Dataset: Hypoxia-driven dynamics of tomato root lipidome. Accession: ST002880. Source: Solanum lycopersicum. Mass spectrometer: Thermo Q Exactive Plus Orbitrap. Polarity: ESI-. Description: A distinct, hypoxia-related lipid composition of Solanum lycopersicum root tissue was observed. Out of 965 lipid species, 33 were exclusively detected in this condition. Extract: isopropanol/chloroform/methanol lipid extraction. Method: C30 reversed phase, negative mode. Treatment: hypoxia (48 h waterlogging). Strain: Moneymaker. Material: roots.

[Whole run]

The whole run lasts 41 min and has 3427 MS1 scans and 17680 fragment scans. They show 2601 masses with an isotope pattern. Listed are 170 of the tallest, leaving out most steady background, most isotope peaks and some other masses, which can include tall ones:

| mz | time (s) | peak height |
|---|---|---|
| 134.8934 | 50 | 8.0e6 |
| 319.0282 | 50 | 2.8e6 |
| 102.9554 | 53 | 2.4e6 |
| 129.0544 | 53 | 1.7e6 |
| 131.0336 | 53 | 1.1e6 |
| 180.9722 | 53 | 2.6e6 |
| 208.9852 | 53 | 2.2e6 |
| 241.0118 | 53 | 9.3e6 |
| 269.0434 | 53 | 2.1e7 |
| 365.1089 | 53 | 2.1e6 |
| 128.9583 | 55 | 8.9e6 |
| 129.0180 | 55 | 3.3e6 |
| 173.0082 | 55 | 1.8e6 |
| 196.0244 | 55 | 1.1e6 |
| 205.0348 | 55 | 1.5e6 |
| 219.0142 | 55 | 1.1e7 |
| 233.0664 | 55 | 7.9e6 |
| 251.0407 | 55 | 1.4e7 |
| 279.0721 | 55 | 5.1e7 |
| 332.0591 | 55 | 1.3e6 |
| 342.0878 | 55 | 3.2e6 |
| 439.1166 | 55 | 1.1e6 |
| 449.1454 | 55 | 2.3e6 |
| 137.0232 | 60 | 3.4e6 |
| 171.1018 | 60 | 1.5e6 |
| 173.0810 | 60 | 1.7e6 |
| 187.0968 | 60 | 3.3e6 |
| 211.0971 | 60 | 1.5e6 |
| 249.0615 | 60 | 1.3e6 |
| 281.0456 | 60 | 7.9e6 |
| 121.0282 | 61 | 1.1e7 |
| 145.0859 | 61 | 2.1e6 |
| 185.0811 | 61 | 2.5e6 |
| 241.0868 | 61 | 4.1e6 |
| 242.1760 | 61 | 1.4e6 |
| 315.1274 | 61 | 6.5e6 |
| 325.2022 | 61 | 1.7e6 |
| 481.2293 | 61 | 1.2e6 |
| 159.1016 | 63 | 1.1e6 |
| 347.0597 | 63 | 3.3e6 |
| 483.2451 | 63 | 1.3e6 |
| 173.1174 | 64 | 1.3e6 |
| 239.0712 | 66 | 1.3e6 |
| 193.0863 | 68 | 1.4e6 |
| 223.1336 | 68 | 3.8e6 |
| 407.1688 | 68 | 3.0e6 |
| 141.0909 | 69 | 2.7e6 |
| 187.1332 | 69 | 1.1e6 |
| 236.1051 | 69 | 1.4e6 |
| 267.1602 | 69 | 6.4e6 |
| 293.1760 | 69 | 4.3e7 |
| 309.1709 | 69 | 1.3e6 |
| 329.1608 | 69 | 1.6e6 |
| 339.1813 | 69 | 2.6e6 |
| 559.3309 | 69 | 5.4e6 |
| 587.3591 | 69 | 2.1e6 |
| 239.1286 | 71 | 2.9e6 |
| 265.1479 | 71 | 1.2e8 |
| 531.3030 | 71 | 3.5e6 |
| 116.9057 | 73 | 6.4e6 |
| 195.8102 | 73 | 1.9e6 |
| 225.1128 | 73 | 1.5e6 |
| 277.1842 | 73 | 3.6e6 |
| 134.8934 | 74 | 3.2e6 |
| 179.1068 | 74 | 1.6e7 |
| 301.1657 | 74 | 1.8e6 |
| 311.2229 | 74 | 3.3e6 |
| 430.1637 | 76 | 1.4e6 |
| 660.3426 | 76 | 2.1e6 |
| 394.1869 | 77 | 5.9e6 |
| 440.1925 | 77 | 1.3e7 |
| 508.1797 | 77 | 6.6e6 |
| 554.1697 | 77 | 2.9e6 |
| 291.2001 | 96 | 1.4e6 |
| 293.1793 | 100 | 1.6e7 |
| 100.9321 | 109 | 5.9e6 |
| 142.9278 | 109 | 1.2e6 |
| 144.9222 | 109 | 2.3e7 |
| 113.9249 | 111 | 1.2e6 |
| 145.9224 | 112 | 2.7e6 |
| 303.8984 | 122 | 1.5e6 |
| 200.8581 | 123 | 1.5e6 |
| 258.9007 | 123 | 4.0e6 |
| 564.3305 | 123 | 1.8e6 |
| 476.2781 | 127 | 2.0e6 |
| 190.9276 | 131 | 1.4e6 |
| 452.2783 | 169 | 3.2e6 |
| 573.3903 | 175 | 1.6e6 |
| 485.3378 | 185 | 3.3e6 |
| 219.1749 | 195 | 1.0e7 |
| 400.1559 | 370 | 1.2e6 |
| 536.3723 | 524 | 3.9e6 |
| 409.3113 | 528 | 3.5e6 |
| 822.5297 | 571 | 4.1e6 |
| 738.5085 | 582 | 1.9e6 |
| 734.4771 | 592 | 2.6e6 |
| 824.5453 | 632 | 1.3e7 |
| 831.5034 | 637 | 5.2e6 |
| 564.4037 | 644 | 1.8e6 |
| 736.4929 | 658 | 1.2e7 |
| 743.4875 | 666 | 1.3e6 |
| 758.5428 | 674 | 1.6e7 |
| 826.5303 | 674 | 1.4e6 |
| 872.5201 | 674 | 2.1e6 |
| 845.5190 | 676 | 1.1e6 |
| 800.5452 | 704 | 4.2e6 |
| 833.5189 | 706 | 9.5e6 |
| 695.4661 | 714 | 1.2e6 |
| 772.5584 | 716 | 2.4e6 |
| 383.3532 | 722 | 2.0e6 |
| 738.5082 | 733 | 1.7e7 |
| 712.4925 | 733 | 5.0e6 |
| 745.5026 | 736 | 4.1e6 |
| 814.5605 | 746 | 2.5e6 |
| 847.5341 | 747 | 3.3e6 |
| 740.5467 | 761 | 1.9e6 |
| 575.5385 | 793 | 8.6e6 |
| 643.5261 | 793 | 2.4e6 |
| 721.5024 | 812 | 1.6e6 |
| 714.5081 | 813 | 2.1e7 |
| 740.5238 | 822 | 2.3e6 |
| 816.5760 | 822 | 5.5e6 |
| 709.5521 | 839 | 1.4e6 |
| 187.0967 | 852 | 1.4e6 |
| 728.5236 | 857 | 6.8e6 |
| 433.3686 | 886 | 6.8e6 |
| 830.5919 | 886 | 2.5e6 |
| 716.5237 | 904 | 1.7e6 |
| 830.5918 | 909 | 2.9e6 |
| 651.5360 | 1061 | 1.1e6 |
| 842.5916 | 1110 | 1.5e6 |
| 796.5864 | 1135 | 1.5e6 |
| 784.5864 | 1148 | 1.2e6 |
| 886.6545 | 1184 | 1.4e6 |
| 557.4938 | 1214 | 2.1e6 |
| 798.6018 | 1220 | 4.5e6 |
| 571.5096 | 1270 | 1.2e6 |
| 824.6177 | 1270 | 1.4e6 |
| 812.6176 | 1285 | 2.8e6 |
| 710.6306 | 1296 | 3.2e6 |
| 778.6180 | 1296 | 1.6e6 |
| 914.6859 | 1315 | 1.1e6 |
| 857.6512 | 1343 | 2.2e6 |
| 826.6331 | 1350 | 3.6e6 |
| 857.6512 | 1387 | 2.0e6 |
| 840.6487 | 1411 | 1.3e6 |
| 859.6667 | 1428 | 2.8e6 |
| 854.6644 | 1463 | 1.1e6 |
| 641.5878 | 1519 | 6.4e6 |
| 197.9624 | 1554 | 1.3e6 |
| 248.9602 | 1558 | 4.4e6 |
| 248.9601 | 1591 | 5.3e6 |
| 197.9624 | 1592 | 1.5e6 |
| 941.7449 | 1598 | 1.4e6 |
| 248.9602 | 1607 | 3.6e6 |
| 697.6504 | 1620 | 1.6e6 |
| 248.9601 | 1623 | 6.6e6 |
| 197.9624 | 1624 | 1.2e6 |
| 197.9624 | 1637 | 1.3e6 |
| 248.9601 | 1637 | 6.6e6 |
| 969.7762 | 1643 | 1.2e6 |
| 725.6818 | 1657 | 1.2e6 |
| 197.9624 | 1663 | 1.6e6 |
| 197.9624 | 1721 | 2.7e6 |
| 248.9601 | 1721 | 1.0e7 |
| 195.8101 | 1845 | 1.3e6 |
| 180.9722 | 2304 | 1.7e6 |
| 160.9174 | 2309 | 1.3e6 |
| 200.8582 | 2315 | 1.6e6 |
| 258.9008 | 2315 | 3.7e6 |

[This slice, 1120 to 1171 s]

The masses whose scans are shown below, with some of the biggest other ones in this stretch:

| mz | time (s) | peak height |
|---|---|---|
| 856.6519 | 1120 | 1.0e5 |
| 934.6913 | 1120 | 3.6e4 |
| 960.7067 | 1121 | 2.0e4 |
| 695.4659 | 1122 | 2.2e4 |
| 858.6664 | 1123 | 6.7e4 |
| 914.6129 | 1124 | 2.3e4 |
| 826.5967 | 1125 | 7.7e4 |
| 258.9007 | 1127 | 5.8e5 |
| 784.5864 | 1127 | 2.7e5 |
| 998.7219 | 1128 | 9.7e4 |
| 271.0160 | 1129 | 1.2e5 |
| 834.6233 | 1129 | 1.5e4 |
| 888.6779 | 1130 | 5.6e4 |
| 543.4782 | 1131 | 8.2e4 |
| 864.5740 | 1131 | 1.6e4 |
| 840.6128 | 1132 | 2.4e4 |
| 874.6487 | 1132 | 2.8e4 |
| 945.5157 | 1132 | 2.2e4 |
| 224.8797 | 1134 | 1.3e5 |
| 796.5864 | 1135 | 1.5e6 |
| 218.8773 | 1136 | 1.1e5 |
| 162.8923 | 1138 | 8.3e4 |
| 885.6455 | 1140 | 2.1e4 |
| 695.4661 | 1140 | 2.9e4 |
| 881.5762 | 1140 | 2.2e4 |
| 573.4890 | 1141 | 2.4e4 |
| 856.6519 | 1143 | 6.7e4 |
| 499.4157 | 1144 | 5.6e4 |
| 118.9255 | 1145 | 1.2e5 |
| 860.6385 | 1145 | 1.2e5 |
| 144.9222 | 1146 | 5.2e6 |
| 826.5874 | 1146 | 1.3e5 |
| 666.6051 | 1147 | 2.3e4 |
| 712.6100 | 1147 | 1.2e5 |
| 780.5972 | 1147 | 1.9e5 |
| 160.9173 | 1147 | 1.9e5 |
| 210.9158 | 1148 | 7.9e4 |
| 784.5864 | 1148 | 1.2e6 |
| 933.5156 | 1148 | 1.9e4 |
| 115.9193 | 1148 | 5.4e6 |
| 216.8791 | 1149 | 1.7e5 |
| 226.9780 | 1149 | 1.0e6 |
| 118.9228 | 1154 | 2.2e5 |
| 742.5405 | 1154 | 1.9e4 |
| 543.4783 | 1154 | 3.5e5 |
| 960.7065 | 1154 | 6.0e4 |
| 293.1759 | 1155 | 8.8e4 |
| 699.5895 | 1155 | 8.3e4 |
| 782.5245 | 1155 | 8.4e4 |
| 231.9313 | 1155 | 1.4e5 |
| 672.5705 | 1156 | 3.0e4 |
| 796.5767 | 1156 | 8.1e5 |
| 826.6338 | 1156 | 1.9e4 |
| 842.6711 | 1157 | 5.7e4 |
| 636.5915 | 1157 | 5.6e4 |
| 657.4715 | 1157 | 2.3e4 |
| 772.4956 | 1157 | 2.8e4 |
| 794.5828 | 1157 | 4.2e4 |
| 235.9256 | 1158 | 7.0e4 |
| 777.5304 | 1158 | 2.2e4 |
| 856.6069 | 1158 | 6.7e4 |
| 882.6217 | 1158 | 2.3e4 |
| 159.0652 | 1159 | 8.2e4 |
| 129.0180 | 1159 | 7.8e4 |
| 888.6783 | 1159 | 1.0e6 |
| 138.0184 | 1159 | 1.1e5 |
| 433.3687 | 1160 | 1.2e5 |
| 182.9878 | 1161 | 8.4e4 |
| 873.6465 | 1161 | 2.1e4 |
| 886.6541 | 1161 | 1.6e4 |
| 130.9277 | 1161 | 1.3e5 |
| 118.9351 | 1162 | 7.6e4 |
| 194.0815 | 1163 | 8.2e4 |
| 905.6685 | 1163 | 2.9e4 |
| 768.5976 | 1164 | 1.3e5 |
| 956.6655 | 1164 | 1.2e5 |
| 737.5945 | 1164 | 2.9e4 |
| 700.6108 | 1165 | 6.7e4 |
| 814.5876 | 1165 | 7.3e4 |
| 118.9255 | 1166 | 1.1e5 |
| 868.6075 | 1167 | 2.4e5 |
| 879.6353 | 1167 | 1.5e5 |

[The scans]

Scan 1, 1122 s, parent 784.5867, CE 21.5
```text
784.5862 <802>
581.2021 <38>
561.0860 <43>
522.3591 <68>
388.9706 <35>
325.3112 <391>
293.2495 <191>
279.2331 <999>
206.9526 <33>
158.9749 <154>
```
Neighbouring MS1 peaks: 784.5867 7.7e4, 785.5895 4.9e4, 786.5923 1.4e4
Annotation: Ion formula C44H83NO8P-; adduct and structure open. Confidence 1.00. Class: Glycerophospholipids.
Peak assignments: 279.2331 C18H31O2-; 325.3112 C21H41O2-; 784.5862 C44H83NO8P- precursor

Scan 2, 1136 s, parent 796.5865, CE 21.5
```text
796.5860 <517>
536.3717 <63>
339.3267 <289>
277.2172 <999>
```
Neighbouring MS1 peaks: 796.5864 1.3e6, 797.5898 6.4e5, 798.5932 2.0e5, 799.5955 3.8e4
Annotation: Lipid: PE 18:3_22:0 (C45H84NO8P, [M-H]-).
Peak assignments: 277.2172 C18H29O2-; 339.3267 C22H43O2-; 536.3717 C27H55NO7P-; 796.5860 C45H83NO8P- precursor

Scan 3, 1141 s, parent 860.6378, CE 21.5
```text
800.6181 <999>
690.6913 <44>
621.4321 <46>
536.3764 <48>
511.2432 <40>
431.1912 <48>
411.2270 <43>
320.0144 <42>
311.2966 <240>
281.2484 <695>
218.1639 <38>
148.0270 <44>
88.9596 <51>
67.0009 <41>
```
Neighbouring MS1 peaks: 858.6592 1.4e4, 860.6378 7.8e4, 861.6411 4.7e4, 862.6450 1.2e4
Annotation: phosphatidylcholine; PC 18:1_20:0; C46H90NO8P; [M+HCOO]-.
Peak assignments: 281.2484 C18H33O2-; 800.6181 C45H87NO8P- (C2H4O2 lost)

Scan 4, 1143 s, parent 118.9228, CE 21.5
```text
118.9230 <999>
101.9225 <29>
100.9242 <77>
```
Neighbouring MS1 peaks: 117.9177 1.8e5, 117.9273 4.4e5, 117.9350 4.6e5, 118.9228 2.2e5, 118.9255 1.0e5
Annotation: Reads as inorganic or metal-containing ion. A better scan would help confirm this. Confidence 0.78.

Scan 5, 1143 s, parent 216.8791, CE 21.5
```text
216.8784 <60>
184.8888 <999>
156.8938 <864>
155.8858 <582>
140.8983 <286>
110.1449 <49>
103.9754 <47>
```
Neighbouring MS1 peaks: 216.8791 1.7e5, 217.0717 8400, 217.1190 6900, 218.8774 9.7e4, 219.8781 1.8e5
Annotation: Reads as inorganic or metal-containing ion. Confidence 0.80.

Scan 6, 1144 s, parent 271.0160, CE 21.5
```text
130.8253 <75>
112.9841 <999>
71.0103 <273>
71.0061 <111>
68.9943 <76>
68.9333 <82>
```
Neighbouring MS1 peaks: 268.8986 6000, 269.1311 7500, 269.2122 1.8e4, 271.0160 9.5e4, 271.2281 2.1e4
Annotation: Reads as inorganic or metal-containing ion. A better scan would help confirm this. Confidence 0.78.

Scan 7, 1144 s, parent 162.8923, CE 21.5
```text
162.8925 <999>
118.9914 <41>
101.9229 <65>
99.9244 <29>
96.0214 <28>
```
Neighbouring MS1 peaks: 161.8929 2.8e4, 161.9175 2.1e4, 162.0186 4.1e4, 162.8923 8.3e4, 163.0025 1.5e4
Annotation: Reads as inorganic or metal-containing ion. A better scan would help confirm this. Confidence 0.78.

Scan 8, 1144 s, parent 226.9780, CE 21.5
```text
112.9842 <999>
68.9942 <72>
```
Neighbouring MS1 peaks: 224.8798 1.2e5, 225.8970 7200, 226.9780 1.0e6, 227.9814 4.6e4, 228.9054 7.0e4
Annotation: Reads as inorganic or metal-containing ion. A better scan would help confirm this. Confidence 0.78.

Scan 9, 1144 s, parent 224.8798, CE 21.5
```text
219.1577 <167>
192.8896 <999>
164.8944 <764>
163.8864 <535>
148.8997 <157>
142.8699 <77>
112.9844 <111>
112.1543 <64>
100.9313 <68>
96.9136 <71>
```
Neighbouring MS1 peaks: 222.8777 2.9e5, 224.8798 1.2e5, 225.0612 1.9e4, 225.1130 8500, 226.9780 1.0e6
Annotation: Reads as inorganic or metal-containing ion. Confidence 0.80.

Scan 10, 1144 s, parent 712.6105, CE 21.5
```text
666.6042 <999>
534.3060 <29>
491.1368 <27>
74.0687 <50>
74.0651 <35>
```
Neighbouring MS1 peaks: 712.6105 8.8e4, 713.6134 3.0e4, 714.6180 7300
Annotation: Ion formula C42H82NO7-; adduct and structure open. Confidence 0.97. Class: Sphingolipids.
Peak assignments: 666.6042 C41H80NO5- (CH2O2 lost)

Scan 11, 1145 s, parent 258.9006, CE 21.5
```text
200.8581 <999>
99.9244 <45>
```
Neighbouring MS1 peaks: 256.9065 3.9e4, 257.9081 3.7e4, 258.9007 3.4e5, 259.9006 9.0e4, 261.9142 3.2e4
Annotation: Reads as inorganic or metal-containing ion. A better scan would help confirm this. Confidence 0.78.

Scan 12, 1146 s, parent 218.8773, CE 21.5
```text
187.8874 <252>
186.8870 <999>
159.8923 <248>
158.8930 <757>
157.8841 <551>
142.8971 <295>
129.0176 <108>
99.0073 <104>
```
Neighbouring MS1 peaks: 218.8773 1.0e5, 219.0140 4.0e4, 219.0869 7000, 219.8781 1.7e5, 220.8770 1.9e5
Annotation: Reads as inorganic or metal-containing ion. Confidence 0.80.

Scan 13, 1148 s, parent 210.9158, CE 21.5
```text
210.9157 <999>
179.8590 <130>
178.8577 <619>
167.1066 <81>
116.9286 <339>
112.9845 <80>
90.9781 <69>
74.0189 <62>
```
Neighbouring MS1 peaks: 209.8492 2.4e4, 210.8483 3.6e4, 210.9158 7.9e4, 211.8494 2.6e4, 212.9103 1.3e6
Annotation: Reads as inorganic or metal-containing ion. Confidence 0.80.

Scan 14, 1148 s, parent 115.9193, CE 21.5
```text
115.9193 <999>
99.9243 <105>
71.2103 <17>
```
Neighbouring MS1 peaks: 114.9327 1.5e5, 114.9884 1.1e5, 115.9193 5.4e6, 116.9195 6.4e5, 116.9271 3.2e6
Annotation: Reads as inorganic or metal-containing ion. A better scan would help confirm this. Confidence 0.78.

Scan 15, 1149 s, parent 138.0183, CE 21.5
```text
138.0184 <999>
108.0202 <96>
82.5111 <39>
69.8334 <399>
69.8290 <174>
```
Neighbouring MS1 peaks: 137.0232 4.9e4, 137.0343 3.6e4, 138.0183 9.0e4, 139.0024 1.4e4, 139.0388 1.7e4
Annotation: Reads as inorganic or metal-containing ion. A better scan would help confirm this. Confidence 0.78.

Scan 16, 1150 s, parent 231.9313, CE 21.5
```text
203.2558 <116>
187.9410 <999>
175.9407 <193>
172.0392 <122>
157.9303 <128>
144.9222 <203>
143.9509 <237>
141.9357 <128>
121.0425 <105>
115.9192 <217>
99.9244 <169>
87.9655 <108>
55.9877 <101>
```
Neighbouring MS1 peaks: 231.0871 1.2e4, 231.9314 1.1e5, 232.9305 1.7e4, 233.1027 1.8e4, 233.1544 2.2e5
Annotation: Reads as inorganic or metal-containing ion. Confidence 0.80.

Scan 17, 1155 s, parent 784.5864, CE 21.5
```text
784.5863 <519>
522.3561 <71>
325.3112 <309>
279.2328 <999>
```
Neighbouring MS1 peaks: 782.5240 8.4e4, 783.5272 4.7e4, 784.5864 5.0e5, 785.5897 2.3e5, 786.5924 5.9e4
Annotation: Lipid: PE 18:2_21:0 (C44H84NO8P, [M-H]-). Double-bond positions are not determined.
Peak assignments: 279.2328 C18H31O2-; 325.3112 C21H41O2-; 522.3561 C26H53NO7P-; 784.5863 C44H83NO8P- precursor

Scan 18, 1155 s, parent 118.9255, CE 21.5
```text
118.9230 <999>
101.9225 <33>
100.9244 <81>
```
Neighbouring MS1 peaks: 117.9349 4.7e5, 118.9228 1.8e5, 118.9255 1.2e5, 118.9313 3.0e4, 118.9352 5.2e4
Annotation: Reads as inorganic or metal-containing ion. A better scan would help confirm this. Confidence 0.78. The spectrum may be mixed.

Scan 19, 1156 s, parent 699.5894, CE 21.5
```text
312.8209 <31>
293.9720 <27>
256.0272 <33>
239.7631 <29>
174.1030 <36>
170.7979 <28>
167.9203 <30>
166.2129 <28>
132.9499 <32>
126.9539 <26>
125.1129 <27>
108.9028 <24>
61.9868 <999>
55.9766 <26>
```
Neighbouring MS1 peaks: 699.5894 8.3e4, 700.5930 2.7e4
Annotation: Reads as inorganic or metal-containing ion. Confidence 0.65.

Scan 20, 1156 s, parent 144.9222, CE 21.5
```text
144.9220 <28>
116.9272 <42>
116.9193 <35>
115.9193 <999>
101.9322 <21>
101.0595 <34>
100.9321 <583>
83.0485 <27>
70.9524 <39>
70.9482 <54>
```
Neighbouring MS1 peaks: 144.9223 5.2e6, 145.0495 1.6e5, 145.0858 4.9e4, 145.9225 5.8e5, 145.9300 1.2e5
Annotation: Reads as inorganic or metal-containing ion. Confidence 0.80.

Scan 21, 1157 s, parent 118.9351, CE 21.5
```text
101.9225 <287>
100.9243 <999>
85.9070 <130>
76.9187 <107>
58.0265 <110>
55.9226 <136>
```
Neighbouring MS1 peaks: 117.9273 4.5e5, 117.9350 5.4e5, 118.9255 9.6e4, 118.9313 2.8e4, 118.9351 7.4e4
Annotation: Reads as inorganic or metal-containing ion. A better scan would help confirm this. Confidence 0.78. The spectrum may be mixed.

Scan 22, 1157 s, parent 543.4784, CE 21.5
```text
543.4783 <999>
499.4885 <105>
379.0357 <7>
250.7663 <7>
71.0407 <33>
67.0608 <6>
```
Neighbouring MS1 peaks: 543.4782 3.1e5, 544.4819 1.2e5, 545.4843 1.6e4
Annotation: Ion formula C36H63O3-; adduct and structure open. Confidence 0.95.
Peak assignments: 499.4885 C35H63O- (CO2 lost); 543.4783 C36H63O3- precursor

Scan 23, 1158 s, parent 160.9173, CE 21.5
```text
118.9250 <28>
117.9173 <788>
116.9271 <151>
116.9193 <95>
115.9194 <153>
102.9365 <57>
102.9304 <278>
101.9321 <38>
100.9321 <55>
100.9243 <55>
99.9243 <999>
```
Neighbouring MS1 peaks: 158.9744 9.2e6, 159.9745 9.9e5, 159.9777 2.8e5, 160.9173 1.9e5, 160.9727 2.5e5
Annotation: Reads as inorganic or metal-containing ion. Confidence 0.80. The spectrum may be mixed.

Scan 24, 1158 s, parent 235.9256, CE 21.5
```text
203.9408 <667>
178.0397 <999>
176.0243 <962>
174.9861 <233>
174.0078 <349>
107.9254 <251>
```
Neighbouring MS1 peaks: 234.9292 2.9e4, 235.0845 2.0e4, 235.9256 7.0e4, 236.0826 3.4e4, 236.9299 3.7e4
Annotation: Reads as inorganic or metal-containing ion. A better scan would help confirm this. Confidence 0.78.

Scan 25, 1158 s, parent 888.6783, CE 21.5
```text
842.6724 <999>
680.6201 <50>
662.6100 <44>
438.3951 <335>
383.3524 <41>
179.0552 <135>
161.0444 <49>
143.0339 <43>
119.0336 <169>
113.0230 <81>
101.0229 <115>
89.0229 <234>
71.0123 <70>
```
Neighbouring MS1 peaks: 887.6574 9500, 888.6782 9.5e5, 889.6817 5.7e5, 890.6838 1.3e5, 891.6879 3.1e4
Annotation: Ion formula C49H94NO12-; adduct and structure open. Confidence 0.99. Class: Sphingolipids.
Peak assignments: 143.0339 C6H7O4-; 179.0552 C6H11O6-; 383.3524 C24H47O3-; 438.3951 C27H52NO3-; 662.6100 C42H80NO4-; 680.6201 C42H82NO5-; 842.6724 C48H92NO10- (CH2O2 lost)

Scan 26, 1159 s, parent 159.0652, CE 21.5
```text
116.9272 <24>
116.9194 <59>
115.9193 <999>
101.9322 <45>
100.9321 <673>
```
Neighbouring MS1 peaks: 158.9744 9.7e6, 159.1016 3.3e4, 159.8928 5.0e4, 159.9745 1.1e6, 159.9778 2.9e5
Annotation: Reads as inorganic or metal-containing ion. Confidence 0.80. The spectrum may be mixed.

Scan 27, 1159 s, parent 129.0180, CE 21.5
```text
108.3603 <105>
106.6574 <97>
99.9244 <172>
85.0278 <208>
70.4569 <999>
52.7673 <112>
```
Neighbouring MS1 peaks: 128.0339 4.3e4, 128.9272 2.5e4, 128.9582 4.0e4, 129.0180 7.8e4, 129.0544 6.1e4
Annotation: Reads as inorganic or metal-containing ion. A better scan would help confirm this. Confidence 0.78. The spectrum may be mixed.

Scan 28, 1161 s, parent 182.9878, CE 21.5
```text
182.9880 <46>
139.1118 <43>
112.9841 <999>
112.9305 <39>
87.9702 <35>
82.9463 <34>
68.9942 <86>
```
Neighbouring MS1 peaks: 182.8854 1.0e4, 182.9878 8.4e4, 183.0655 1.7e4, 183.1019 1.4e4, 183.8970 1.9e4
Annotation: Reads as inorganic or metal-containing ion. A better scan would help confirm this. Confidence 0.78.

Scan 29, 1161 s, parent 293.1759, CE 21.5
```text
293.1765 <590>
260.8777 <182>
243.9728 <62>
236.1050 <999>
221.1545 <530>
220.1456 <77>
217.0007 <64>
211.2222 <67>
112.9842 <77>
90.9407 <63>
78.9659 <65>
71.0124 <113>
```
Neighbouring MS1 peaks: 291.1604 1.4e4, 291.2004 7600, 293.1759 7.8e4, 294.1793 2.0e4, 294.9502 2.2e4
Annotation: Ion C17H25O4-, likely [M-H]- of C17H26O4; structure open. A better scan would help confirm this. Confidence 0.77.
Peak assignments: 221.1545 C14H21O2- (C3H4O2 lost); 236.1050 C13H16O4-•; 293.1765 C17H25O4- precursor

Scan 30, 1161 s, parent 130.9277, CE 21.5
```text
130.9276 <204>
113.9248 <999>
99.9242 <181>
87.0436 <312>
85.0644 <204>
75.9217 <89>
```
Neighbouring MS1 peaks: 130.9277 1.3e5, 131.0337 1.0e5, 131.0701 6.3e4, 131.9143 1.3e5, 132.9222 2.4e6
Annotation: Reads as inorganic or metal-containing ion. Confidence 0.80. The spectrum may be mixed.

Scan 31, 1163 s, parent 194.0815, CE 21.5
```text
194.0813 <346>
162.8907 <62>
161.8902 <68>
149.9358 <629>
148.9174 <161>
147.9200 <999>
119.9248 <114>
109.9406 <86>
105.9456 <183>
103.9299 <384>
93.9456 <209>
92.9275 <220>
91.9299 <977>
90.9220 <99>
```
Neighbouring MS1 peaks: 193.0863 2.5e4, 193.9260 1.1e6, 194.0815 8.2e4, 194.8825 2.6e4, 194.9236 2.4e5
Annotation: Reads as inorganic or metal-containing ion. Confidence 0.80. The spectrum may be mixed.

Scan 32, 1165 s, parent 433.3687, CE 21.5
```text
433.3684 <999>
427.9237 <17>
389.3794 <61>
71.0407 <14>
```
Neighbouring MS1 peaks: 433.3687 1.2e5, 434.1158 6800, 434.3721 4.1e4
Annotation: Ion C28H49O3-, likely [M-H]- of C28H50O3; structure open. Confidence 0.72.
Peak assignments: 389.3794 C27H49O- (CO2 lost); 433.3684 C28H49O3- precursor

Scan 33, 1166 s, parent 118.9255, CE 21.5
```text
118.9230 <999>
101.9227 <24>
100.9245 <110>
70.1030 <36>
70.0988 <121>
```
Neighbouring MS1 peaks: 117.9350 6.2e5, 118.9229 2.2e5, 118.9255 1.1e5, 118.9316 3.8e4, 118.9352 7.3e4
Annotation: Reads as inorganic or metal-containing ion. A better scan would help confirm this. Confidence 0.78. The spectrum may be mixed.

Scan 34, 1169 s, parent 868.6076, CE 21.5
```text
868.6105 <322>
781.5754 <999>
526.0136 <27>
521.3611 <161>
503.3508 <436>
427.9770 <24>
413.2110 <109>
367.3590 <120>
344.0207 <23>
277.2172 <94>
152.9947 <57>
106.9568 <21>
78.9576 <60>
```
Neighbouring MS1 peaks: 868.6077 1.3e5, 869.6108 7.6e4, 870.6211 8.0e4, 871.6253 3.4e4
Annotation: Ion C48H87NO10P-, likely [M-H]- of C48H88NO10P; structure open. Confidence 1.00. Class: Glycerophospholipids.
Peak assignments: 277.2172 C18H29O2-; 367.3590 C24H47O2-; 413.2110 C28H29O3-; 503.3508 C27H52O6P-; 521.3611 C27H54O7P-; 781.5754 C45H82O8P- (C3H5NO2 lost); 868.6105 C48H87NO10P- precursor

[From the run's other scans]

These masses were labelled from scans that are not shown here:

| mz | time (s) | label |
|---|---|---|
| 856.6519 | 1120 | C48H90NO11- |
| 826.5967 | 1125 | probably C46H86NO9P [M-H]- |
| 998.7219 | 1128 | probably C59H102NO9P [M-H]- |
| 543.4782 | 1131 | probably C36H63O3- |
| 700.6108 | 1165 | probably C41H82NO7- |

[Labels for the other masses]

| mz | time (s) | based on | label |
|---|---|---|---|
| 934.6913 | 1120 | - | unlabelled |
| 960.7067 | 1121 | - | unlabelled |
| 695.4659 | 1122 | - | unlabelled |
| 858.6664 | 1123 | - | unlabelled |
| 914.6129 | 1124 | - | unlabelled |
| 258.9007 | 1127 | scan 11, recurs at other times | probably an inorganic or metal-containing ion (perhaps background, or a peak's tail) |
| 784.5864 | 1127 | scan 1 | C44H83NO8P- |
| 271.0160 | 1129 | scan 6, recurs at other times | probably an inorganic or metal-containing ion (perhaps background, or a peak's tail) |
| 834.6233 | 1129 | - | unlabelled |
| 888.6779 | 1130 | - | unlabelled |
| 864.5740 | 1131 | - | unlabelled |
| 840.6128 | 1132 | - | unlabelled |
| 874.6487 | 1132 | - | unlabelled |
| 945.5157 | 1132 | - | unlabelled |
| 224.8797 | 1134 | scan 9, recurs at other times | probably an inorganic or metal-containing ion (perhaps background, or a peak's tail) |
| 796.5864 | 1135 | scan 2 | PE 18:3_22:0, C45H84NO8P [M-H]- |
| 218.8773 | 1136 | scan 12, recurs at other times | probably an inorganic or metal-containing ion (perhaps background, or a peak's tail) |
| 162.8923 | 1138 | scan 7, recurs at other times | probably an inorganic or metal-containing ion (perhaps background, or a peak's tail) |
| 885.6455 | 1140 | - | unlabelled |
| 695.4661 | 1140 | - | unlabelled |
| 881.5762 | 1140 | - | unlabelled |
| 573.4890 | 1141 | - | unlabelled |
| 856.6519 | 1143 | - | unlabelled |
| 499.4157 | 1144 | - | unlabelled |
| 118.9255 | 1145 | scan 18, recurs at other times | probably an inorganic or metal-containing ion (perhaps background, or a peak's tail) |
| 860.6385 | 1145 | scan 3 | PC 18:1_20:0, C46H90NO8P [M+HCOO]- |
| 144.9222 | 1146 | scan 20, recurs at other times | probably an inorganic or metal-containing ion (perhaps background, or a peak's tail) |
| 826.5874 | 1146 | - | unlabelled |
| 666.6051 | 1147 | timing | probably [M-H]- of the molecule that gives 712.6100 (C41H81NO5) |
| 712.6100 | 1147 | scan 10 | C42H82NO7-, which with 666.6051 and 780.5972 fits [M+HCOO]- of C41H81NO5 |
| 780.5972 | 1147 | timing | probably [M+HCOO+HCOONa]- of the molecule that gives 712.6100 (C41H81NO5) |
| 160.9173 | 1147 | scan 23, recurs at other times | probably an inorganic or metal-containing ion (perhaps background, or a peak's tail) |
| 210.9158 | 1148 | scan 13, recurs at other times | probably an inorganic or metal-containing ion (perhaps background, or a peak's tail) |
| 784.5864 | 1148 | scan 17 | PE 18:2_21:0, C44H84NO8P [M-H]- |
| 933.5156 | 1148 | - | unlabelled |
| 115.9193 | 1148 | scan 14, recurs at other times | probably an inorganic or metal-containing ion (perhaps background, or a peak's tail) |
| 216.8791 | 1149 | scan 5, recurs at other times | probably an inorganic or metal-containing ion (perhaps background, or a peak's tail) |
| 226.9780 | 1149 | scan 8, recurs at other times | probably an inorganic or metal-containing ion (perhaps background, or a peak's tail) |
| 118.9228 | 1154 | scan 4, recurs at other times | probably an inorganic or metal-containing ion (perhaps background, or a peak's tail) |
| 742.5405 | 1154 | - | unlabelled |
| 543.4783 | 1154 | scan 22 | C36H63O3- |
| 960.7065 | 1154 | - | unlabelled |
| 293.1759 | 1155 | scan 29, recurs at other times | probably C17H26O4 [M-H]- (perhaps background, or a peak's tail) |
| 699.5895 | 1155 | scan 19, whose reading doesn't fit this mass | unlabelled |
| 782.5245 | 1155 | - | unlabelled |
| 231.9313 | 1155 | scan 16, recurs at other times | probably an inorganic or metal-containing ion (perhaps background, or a peak's tail) |
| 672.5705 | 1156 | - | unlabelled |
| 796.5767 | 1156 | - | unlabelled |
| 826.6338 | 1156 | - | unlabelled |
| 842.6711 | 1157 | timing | probably [M-H]- of the molecule that gives 888.6783 (C48H93NO10) |
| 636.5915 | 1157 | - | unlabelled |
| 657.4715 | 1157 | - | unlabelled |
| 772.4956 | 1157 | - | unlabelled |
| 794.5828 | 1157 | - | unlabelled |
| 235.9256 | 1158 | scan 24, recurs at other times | probably an inorganic or metal-containing ion (perhaps background, or a peak's tail) |
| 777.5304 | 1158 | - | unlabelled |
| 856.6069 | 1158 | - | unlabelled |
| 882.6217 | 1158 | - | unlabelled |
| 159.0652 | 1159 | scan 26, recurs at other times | probably an inorganic or metal-containing ion (perhaps background, or a peak's tail) |
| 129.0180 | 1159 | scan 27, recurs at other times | probably an inorganic or metal-containing ion (perhaps background, or a peak's tail) |
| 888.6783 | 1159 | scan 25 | C49H94NO12-, which with 842.6711, 905.6685 and 956.6655 fits [M+HCOO]- of C48H93NO10 |
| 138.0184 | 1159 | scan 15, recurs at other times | probably an inorganic or metal-containing ion (perhaps background, or a peak's tail) |
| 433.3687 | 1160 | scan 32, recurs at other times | probably C28H50O3 [M-H]- (perhaps background, or a peak's tail) |
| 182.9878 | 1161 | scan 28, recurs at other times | probably an inorganic or metal-containing ion (perhaps background, or a peak's tail) |
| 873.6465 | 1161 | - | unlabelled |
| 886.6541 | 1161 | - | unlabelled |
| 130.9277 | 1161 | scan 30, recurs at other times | probably an inorganic or metal-containing ion (perhaps background, or a peak's tail) |
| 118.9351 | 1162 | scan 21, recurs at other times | probably an inorganic or metal-containing ion (perhaps background, or a peak's tail) |
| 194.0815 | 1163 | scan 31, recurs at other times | probably an inorganic or metal-containing ion (perhaps background, or a peak's tail) |
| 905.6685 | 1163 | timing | probably [M+NO3]- of the molecule that gives 888.6783 (C48H93NO10) |
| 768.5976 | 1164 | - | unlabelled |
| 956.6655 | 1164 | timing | probably [M+HCOO+HCOONa]- of the molecule that gives 888.6783 (C48H93NO10) |
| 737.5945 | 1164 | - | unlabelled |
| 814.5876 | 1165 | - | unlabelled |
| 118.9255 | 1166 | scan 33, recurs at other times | probably an inorganic or metal-containing ion (perhaps background, or a peak's tail) |
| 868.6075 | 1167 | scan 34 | probably C48H88NO10P [M-H]- |
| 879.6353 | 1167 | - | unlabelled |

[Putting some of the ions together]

- At 1147 s, 3 masses probably come from one molecule, C41H81NO5: 712.6100 [M+HCOO]-, 666.6051 [M-H]- and 780.5972 [M+HCOO+HCOONa]-.
- At 1159 s, 4 masses probably come from one molecule, C48H93NO10: 888.6783 [M+HCOO]-, 842.6711 [M-H]-, 905.6685 [M+NO3]- and 956.6655 [M+HCOO+HCOONa]-.